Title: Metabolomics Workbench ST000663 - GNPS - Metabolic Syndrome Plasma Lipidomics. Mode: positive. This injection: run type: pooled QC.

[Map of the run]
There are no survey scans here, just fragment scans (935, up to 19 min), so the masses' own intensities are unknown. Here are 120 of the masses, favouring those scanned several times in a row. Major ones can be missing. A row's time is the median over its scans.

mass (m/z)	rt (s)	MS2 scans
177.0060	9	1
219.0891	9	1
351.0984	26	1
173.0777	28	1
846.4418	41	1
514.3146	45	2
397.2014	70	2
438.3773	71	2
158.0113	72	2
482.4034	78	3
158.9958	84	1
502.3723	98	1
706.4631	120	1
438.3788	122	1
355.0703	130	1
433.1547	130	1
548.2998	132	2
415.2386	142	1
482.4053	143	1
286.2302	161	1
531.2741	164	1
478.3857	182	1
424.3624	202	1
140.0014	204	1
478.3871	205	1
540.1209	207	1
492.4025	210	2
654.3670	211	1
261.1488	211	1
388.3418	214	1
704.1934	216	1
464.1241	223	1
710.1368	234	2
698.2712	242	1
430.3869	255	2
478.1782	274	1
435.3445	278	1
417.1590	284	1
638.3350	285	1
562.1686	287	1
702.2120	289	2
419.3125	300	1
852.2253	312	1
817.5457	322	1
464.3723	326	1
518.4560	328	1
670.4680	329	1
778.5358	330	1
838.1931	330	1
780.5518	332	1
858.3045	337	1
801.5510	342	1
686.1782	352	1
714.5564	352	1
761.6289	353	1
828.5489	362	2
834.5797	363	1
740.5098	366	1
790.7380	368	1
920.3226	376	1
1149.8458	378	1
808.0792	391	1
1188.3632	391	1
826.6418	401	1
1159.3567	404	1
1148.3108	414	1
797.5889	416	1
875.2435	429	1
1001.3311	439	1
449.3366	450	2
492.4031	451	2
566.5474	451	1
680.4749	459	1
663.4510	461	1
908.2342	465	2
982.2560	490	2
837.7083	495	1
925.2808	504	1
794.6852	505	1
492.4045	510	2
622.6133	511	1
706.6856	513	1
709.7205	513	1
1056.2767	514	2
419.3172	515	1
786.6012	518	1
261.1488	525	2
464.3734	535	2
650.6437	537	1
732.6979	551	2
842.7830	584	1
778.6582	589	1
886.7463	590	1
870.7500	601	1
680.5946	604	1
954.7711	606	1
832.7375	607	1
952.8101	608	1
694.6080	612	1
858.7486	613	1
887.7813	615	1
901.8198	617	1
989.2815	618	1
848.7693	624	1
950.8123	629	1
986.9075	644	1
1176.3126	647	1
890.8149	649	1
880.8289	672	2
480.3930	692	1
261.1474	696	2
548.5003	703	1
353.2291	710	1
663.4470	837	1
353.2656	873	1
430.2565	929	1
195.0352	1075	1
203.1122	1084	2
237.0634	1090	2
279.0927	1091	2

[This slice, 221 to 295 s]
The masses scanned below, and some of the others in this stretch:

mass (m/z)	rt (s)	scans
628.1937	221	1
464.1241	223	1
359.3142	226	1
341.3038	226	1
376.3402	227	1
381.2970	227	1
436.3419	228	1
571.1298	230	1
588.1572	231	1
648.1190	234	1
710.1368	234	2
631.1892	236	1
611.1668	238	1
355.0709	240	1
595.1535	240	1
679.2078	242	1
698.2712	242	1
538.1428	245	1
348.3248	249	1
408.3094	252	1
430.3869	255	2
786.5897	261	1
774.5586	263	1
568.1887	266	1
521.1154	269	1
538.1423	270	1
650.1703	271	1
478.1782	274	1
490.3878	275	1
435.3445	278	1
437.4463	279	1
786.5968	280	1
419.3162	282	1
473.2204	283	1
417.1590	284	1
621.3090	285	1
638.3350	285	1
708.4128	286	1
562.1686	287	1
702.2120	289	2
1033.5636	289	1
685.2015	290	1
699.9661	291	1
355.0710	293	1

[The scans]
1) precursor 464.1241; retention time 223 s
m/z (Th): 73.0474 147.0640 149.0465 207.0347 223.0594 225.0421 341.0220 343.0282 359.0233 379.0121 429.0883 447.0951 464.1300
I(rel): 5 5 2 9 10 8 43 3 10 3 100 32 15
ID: Likely siloxane background ion.

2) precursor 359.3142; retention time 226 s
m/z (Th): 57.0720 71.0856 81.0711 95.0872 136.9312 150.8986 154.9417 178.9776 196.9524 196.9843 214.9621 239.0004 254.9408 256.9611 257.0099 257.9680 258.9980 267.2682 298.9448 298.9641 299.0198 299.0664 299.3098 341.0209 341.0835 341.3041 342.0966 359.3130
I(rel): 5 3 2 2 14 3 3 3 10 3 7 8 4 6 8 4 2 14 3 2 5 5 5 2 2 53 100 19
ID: The ion is C21H43O4+. Some main peaks are unassigned, so the spectrum may be mixed.

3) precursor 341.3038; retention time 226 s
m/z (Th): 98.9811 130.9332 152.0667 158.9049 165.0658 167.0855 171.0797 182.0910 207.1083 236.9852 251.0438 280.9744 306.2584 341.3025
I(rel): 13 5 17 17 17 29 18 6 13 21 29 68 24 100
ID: The ion is C21H41O3+. A better scan would help confirm this.

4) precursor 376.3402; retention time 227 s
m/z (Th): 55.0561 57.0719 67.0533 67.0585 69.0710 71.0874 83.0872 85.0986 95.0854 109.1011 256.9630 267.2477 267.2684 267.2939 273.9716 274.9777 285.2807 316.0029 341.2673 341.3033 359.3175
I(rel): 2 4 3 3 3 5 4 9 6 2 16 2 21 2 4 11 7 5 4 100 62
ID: Ion C21H46NO4+, likely [M+NH4]+ of C21H42O4; structure open. Likely class: Glycerolipids.
Annotated peaks:
  95.0854 = C7H11+
  267.2684 = C18H35O+
  285.2807 = C18H37O2+
  341.3033 = C21H41O3+
  359.3175 = C21H43O4+

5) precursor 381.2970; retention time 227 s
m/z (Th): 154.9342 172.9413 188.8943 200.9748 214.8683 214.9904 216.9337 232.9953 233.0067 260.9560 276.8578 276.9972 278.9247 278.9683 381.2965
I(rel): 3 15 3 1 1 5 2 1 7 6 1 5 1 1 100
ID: Comes out with scan 4, and together they fit one molecule, C21H42O4, as [M+NH4]+ there and [M+Na]+ here. That would make the ion C21H42NaO4+.

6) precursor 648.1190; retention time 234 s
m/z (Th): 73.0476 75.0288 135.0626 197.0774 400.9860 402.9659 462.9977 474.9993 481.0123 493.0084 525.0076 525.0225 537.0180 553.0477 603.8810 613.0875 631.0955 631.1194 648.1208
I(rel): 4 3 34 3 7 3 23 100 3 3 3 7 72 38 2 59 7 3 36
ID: No confident match or formula.

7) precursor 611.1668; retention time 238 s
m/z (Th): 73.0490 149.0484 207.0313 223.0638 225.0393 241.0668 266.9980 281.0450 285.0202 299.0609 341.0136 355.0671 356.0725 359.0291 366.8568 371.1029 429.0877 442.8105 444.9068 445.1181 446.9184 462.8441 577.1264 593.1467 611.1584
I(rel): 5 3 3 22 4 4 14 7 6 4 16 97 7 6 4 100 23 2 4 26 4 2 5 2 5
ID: Likely siloxane background ion.

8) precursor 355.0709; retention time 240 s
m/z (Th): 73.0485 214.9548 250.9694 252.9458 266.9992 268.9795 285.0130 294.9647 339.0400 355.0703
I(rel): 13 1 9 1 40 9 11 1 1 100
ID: Likely siloxane background ion.

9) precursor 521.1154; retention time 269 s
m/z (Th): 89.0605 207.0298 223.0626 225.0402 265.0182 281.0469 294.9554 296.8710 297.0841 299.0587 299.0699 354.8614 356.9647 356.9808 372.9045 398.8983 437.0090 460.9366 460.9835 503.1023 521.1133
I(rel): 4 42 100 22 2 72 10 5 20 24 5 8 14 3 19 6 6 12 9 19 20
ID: Likely siloxane background ion.

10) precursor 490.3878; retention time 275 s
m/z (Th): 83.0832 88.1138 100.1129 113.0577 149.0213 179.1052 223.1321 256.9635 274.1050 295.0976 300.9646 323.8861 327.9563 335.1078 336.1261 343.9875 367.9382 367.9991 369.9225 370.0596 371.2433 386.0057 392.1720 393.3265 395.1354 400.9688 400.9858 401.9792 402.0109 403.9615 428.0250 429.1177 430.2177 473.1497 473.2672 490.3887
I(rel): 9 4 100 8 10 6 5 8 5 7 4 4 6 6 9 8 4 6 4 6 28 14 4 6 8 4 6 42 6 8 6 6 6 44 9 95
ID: Ion formula probably C30H52NO4+.

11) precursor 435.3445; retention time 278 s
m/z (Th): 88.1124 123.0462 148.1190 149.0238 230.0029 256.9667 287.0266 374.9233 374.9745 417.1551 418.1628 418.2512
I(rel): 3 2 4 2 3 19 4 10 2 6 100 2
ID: Ion formula probably C27H47O4+. A better scan would help confirm this. Some main peaks are unassigned, so the spectrum may be mixed.

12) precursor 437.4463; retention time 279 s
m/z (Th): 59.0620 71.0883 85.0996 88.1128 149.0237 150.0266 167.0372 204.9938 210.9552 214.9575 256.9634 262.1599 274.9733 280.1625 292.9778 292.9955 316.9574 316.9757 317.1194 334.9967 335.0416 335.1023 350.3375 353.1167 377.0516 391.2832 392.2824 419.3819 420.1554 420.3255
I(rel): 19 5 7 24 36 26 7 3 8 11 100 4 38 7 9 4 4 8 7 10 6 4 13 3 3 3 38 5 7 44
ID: Ion formula probably C28H57N2O+. A better scan would help confirm this. Some main peaks are unassigned, so the spectrum may be mixed.

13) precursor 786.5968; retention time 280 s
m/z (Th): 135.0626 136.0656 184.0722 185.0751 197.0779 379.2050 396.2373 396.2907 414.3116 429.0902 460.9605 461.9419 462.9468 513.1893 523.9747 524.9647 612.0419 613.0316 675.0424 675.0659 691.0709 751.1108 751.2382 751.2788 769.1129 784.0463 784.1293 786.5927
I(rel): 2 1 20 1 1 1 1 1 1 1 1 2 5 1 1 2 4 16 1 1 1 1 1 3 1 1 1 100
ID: Lipid: PC 36:2 (C44H84NO8P, [M+H]+). Sum composition; the individual chains are not resolved.
Annotated peaks:
  184.0722 = C5H15NO4P+
  396.2907 = C26H38NO2+
  786.5927 = precursor

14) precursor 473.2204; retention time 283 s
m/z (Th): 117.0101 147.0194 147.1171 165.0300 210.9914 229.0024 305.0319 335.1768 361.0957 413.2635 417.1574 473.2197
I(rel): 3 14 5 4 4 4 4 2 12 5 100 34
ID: Mass differences fit C4H8 to 417.1574. Tentative formulas, best first: C23H39O6P2+, score 0.15.

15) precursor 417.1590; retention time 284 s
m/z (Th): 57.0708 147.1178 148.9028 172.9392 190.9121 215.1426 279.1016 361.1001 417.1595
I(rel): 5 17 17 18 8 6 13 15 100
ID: [M+H]+ of C19H30O6P2; best candidate, uncertain: CC(C)(C)c1ccc(OP2OCC3(COP(O)OC3)CO2)c(C(C)(C)C)c1. A better scan would help confirm this.
Annotated peaks:
  57.0708 = C4H9+
  147.1178 = C11H15+
  172.9392 = CH3O6P2+
  215.1426 = C15H19O+
  279.1016 = C18H15O3+
  417.1595 = precursor
Structure candidates for C19H30O6P2 [M+H]+, most likely first:
  CC(C)(C)c1ccc(OP2OCC3(COP(O)OC3)CO2)c(C(C)(C)C)c1: 0.68
  other: 0.32

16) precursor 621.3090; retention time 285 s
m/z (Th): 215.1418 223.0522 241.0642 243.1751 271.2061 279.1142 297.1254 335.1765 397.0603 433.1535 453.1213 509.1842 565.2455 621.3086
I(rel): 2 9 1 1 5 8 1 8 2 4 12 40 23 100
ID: Ion C33H51O7P2+, likely [M+H]+ of C33H50O7P2; structure open. Likely class: Benzene and substituted derivatives.
Annotated peaks:
  215.1418 = C15H19O+
  271.2061 = C19H27O+
  279.1142 = C15H20O3P+
  397.0603 = C17H19O7P2+
  433.1535 = C19H31O7P2+
  453.1213 = C21H27O7P2+
  509.1842 = C25H35O7P2+
  565.2455 = C29H43O7P2+
  621.3086 = precursor

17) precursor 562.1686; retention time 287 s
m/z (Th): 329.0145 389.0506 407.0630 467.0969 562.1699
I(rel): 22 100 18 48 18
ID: Tentative formulas, best first: C30H28NO10+, score 0.32.

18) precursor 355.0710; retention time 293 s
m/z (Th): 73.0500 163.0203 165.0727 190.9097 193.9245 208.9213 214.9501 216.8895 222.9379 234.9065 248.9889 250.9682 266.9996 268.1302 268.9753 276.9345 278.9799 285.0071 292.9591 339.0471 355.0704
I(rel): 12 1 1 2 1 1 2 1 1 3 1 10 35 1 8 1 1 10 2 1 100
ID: Likely siloxane background ion.

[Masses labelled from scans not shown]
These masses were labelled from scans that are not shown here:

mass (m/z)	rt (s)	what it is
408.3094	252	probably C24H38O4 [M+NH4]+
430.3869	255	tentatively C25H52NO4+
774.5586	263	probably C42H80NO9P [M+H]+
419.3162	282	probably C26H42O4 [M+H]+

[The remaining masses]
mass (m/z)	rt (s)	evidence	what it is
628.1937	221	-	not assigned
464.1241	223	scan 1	probably a siloxane background ion
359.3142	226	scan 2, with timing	probably [M+H]+ of the molecule that gives 376.3402 (C21H42O4)
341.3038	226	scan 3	probably C21H41O3+
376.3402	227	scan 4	probably C21H42O4 [M+NH4]+
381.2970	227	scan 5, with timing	probably [M+Na]+ of the molecule that gives 376.3402 (C21H42O4)
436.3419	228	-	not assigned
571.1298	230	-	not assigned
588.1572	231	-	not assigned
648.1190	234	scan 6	not assigned
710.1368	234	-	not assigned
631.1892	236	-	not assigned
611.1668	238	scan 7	probably a siloxane background ion
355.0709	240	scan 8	probably a siloxane background ion
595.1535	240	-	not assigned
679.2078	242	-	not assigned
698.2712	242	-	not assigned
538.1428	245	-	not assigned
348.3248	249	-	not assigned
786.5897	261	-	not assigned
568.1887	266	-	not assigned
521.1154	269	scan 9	probably a siloxane background ion
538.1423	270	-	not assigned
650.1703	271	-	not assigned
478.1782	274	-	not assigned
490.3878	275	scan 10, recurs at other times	tentatively C30H52NO4+ (perhaps background, or a peak's tail)
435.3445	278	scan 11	tentatively C27H47O4+ (the spectrum may be mixed)
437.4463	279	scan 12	tentatively C28H57N2O+ (the spectrum may be mixed)
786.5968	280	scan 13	PC 36:2, C44H84NO8P [M+H]+
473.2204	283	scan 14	not assigned
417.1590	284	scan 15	tentatively CC(C)(C)c1ccc(OP2OCC3(COP(O)OC3)CO2)c(C(C)(C)C)c1, C19H30O6P2 [M+H]+, usually a lab contaminant
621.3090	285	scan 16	probably C33H50O7P2 [M+H]+
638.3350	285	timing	probably [M+NH4]+ of the molecule that gives 621.3090 (C33H50O7P2)
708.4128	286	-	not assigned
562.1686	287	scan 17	not assigned
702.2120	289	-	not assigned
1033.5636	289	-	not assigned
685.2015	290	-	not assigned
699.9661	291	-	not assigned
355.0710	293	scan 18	probably a siloxane background ion

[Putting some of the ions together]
- At 227 s, 3 masses probably come from one molecule, C21H42O4: 376.3402 [M+NH4]+, 359.3142 [M+H]+ and 381.2970 [M+Na]+.
- At 285 s, 2 masses probably come from one molecule, C33H50O7P2: 621.3090 [M+H]+ and 638.3350 [M+NH4]+.